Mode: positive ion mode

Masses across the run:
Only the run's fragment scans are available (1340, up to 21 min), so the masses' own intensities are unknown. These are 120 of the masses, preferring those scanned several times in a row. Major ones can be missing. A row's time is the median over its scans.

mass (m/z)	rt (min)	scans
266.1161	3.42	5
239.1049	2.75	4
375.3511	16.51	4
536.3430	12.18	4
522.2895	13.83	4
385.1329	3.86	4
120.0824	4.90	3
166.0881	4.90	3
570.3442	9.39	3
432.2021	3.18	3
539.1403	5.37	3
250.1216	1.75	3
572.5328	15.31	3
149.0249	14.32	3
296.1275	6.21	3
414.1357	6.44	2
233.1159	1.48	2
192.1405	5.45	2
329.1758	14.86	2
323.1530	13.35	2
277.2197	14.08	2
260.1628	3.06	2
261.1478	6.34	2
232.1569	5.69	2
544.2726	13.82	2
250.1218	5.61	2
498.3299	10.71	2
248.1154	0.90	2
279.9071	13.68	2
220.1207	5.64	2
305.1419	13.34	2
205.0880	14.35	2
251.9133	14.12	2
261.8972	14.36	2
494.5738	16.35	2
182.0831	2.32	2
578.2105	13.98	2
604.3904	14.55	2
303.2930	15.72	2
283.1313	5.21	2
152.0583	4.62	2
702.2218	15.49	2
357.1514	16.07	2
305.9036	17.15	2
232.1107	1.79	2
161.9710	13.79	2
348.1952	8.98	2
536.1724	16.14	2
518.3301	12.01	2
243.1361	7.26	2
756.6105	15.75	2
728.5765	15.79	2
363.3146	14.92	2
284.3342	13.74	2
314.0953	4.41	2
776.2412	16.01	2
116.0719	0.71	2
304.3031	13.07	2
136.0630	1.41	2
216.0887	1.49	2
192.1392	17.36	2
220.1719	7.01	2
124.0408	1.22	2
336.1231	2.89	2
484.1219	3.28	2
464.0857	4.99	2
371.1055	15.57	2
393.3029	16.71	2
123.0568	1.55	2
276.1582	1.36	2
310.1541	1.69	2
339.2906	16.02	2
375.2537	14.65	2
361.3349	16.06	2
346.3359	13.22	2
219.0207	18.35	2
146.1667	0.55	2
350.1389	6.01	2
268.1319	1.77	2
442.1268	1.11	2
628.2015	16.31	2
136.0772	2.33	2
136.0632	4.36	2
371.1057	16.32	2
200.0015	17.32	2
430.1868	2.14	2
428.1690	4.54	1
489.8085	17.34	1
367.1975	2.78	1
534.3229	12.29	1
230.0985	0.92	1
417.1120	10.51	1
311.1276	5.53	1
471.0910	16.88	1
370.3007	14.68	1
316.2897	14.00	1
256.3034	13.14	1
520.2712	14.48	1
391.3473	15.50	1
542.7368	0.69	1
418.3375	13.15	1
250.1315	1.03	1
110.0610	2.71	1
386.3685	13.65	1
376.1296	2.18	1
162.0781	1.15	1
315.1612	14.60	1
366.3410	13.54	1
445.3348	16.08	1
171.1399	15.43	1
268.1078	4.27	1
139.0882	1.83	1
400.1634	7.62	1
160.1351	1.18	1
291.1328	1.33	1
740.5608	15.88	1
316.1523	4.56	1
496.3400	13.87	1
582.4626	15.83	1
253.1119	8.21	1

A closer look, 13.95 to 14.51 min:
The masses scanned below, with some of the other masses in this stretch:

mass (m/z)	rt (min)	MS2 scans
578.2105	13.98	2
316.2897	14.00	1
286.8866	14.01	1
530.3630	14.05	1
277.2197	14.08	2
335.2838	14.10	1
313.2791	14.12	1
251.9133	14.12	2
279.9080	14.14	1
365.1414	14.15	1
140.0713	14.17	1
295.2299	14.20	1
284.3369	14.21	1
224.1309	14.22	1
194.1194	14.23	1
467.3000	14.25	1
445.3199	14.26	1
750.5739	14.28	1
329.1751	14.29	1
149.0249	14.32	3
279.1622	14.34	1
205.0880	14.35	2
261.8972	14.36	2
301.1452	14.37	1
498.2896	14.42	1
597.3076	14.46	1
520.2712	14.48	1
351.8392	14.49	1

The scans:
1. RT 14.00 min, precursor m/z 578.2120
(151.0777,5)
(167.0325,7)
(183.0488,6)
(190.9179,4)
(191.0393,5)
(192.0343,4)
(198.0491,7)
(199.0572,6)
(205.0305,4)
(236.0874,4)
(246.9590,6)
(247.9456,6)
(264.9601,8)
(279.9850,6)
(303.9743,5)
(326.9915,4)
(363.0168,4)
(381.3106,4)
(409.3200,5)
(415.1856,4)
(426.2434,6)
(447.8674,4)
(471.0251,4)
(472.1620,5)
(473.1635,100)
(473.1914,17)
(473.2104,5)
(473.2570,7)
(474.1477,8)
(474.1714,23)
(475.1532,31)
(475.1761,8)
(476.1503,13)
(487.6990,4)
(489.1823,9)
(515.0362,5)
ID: Formula candidates: C28H37ClN3O6S+ 0.09.

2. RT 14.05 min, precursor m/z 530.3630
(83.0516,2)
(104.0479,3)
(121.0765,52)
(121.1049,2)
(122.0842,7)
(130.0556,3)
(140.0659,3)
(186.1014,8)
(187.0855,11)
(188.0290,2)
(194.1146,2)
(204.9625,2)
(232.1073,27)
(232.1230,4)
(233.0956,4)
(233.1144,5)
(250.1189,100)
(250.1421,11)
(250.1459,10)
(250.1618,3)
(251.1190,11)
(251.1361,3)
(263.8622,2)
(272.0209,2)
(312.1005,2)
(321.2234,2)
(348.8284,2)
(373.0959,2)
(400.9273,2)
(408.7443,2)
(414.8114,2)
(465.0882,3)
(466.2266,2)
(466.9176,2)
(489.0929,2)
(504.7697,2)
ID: Formula candidates: C30H48N3O5+ 0.08.

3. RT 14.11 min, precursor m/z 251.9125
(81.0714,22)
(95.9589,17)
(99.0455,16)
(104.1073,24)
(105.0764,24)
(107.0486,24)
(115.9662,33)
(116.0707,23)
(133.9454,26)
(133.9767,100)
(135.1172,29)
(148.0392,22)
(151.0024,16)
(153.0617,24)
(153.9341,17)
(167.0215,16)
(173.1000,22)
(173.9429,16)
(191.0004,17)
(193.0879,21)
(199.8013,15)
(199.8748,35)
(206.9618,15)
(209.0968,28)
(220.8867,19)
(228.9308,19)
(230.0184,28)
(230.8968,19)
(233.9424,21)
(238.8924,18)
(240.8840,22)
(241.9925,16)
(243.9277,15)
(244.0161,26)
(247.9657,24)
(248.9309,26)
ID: Neutral losses: H3PO4 to 153.9341.

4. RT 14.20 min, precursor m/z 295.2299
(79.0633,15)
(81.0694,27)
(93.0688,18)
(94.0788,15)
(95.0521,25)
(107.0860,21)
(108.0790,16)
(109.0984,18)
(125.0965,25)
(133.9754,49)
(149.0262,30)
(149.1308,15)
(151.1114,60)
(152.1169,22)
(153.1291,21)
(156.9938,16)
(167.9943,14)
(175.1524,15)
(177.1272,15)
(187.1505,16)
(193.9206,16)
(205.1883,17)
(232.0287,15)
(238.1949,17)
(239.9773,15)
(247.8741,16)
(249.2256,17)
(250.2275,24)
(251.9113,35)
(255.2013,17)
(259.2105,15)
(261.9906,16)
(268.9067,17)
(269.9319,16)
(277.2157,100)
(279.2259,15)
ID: Ion formula C18H31O3+; adduct and structure open. Some main peaks are unassigned, so the spectrum may be mixed.

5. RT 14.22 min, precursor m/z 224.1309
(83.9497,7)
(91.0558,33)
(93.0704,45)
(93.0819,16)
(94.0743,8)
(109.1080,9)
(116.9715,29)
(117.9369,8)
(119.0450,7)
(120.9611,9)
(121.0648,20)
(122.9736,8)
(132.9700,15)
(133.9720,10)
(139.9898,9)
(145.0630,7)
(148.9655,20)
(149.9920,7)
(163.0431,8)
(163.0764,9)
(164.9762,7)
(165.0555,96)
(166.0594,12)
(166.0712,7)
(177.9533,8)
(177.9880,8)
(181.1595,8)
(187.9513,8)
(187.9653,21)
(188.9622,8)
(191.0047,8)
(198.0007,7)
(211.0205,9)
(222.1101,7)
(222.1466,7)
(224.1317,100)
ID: Neutral losses: C3H9N to 165.0555. Formula candidates: C12H18NO3+ 0.23.

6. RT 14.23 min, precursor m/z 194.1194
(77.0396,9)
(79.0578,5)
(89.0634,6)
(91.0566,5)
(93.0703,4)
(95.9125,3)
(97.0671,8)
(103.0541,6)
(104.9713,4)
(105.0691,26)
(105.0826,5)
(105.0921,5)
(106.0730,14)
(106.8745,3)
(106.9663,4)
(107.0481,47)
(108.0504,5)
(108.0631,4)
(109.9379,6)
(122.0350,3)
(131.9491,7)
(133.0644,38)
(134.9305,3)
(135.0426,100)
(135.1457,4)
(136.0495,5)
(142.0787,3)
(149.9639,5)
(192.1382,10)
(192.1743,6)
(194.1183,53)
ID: Ion formula C11H16NO2+; adduct and structure open. (p = 1.00).
Fragment ions:
m/z 77.0396 C6H5+
m/z 103.0541 C8H7+
m/z 105.0691 C8H9+
m/z 105.0921 C5H13O2+
m/z 107.0481 C7H7O+
m/z 133.0644 C9H9O+
m/z 135.0426 C8H7O2+
m/z 194.1183 C11H16NO2+ precursor

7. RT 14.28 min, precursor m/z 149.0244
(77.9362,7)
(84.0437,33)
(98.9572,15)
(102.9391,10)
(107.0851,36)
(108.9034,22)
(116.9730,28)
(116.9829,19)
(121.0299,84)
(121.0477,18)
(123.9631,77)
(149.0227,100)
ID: Ion formula probably C8H5O3+. This scan alone may not settle the call.

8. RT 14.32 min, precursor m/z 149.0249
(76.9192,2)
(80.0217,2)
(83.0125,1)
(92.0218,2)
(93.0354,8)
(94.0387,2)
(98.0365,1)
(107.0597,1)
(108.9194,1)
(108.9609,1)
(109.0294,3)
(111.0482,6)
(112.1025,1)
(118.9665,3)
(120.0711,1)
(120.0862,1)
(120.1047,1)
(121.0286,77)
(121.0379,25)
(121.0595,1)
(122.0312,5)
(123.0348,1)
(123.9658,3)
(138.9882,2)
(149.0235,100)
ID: Ion formula probably C8H5O3+. This scan alone may not settle the call. (p = 0.90).
Fragment ions:
m/z 93.0354 C6H5O+
m/z 121.0286 C7H5O2+
m/z 149.0235 C8H5O3+ precursor

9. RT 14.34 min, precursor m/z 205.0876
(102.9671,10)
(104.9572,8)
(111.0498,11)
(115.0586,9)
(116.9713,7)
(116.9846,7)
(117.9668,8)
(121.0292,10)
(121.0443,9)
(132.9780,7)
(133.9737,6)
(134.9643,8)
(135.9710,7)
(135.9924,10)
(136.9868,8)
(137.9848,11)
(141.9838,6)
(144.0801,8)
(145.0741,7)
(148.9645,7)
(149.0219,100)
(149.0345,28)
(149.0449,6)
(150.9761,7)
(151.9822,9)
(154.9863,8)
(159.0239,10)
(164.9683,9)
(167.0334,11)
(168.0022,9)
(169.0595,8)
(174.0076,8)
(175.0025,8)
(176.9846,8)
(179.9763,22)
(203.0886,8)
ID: Ion formula probably C12H13O3+. (p = 0.71).
Fragment ions:
m/z 121.0292 C7H5O2+
m/z 149.0219 C8H5O3+

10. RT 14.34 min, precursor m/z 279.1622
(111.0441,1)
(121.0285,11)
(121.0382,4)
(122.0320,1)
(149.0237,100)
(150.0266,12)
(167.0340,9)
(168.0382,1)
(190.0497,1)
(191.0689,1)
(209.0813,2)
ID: Tentatively Dibutyl phthalate, CCCCOC(=O)c1ccccc1C(=O)OCCCC or a related isomer (C16H22O4, [M+H]+). (p = 0.52). Class: Benzene and substituted derivatives.
Fragment ions:
m/z 121.0285 C7H5O2+
m/z 149.0237 C8H5O3+
m/z 167.0340 C8H7O4+

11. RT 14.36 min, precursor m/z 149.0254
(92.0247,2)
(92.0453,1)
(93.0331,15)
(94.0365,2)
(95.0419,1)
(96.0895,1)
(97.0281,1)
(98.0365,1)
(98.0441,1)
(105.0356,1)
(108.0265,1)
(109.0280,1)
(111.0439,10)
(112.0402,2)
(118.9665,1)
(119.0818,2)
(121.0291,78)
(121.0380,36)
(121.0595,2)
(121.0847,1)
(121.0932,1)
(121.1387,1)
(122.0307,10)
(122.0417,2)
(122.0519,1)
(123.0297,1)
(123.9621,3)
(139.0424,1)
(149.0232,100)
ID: Ion formula C8H5O3+; adduct and structure open. May be an in-source fragment. (p = 0.91).
Fragment ions:
m/z 93.0331 C6H5O+
m/z 121.0291 C7H5O2+
m/z 149.0232 C8H5O3+ precursor

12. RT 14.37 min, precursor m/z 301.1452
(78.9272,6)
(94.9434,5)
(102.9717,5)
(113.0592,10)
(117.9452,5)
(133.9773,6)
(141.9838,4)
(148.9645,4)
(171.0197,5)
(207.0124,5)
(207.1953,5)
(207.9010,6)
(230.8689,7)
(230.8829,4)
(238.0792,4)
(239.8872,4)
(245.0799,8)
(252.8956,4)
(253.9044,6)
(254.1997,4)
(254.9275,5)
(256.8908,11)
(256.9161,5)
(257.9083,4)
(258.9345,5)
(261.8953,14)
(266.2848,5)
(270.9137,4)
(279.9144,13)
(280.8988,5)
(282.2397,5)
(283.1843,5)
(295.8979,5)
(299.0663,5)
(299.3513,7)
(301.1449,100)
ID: Comes out with scan 10, and together they fit one molecule, C16H22O4, as [M+H]+ there and [M+Na]+ here. So this ion is probably C16H22NaO4+.

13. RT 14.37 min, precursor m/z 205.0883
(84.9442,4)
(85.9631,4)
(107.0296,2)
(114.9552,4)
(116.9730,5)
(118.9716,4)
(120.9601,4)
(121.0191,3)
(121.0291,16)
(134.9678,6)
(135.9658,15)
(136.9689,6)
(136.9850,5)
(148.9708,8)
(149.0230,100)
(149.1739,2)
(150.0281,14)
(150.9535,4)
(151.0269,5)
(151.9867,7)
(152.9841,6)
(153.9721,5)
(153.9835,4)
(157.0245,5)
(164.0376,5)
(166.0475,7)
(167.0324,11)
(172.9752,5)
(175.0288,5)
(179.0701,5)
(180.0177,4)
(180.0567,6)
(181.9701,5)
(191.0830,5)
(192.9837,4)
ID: Ion formula probably C12H13O3+. (p = 0.88).
Fragment ions:
m/z 121.0291 C7H5O2+
m/z 149.0230 C8H5O3+
m/z 179.0701 C10H11O3+

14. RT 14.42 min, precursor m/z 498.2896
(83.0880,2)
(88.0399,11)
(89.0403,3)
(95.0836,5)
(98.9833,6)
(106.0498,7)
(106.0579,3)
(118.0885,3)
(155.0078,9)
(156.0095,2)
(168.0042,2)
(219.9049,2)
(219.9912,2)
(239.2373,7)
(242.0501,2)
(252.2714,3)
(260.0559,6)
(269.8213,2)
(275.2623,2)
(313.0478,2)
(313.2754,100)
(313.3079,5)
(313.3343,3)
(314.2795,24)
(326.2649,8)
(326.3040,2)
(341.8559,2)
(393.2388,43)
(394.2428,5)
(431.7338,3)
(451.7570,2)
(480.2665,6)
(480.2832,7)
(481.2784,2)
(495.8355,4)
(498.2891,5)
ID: Tentatively the lipid LPS 16:0 (C22H44NO9P, [M+H]+). This scan alone may not settle the call. (p = 0.53).
Fragment ions:
m/z 88.0399 C3H6NO2+
m/z 98.9833 H4O4P+
m/z 106.0498 C3H8NO3+
m/z 239.2373 C16H31O+
m/z 313.2754 C19H37O3+
m/z 313.3079 C20H41O2+
m/z 393.2388 C19H38O6P+
m/z 498.2891 C22H45NO9P+ precursor

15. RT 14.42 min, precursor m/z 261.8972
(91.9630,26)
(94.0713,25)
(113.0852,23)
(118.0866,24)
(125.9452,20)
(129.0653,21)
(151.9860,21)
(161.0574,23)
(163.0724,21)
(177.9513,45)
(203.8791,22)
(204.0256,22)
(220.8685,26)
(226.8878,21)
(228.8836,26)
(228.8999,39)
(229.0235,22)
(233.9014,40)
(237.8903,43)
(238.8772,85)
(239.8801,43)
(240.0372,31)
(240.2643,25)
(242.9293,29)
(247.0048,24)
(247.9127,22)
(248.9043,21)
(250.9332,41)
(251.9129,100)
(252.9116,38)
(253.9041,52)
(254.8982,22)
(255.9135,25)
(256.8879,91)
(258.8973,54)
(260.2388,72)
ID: Neutral losses: CO to 233.9014.

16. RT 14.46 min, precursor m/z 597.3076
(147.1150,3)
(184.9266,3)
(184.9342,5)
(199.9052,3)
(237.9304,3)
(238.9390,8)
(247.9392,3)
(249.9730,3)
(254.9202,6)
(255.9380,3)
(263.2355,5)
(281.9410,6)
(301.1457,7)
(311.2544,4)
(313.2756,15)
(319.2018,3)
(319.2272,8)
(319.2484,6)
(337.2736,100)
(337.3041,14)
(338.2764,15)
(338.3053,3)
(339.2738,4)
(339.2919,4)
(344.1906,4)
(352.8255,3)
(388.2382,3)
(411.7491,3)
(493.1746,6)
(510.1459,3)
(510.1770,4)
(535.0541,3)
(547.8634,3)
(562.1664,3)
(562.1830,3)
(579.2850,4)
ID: Tentatively the lipid LPI 18:2 (C27H49O12P, [M+H]+). (p = 0.58).
Fragment ions:
m/z 254.9202 C4O11P+
m/z 263.2355 C18H31O+
m/z 301.1457 C18H21O4+
m/z 313.2756 C19H37O3+
m/z 319.2272 C20H31O3+
m/z 319.2484 C17H35O5+
m/z 337.2736 C21H37O3+

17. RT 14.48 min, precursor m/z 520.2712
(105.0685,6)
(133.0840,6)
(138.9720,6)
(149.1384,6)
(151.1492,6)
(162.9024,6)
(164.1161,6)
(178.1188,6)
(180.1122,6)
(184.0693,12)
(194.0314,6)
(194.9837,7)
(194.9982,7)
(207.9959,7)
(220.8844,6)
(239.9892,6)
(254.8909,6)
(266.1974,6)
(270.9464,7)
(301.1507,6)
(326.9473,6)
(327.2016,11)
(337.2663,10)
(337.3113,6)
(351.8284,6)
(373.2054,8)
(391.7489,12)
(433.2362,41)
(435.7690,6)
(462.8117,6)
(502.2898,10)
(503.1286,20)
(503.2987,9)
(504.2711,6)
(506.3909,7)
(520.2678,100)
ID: Appears at about the same time as scan 14, and the two masses fit one molecule, C22H44NO9P, as [M+H]+ there and [M+Na]+ here. The ion is then C22H44NNaO9P+.

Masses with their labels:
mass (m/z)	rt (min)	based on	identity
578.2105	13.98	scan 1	no label
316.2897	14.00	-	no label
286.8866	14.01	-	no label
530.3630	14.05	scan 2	no label
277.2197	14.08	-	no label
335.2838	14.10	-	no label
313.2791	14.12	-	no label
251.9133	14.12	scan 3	no label
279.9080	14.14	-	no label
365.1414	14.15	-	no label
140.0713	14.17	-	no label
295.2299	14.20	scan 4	probably C18H31O3+ (the spectrum may be mixed)
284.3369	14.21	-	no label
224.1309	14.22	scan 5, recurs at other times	no label (perhaps background, or a peak's tail)
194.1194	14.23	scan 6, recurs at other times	C11H16NO2+ (perhaps background, or a peak's tail)
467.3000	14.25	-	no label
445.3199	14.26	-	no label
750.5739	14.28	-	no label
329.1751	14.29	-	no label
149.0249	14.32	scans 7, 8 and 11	tentatively C8H5O3+
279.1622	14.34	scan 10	tentatively Dibutyl phthalate or an isomer, C16H22O4 [M+H]+, usually a lab contaminant
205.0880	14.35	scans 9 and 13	tentatively C12H13O3+
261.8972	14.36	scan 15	no label
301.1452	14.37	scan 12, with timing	probably [M+Na]+ of the molecule that gives 279.1622 (tentatively Dibutyl phthalate or an isomer), usually a lab contaminant
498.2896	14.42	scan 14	tentatively LPS 16:0, C22H44NO9P [M+H]+
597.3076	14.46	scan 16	tentatively LPI 18:2, C27H49O12P [M+H]+
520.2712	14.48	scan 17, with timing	probably [M+Na]+ of the molecule that gives 498.2896 (tentatively LPS 16:0)
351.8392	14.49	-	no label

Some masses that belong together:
- At 14.34 min, 2 masses probably come from one molecule, tentatively Dibutyl phthalate or an isomer (C16H22O4), usually a lab contaminant: 279.1622 [M+H]+ and 301.1452 [M+Na]+.
- At 14.42 min, 2 masses probably come from one molecule, tentatively LPS 16:0 (C22H44NO9P): 498.2896 [M+H]+ and 520.2712 [M+Na]+.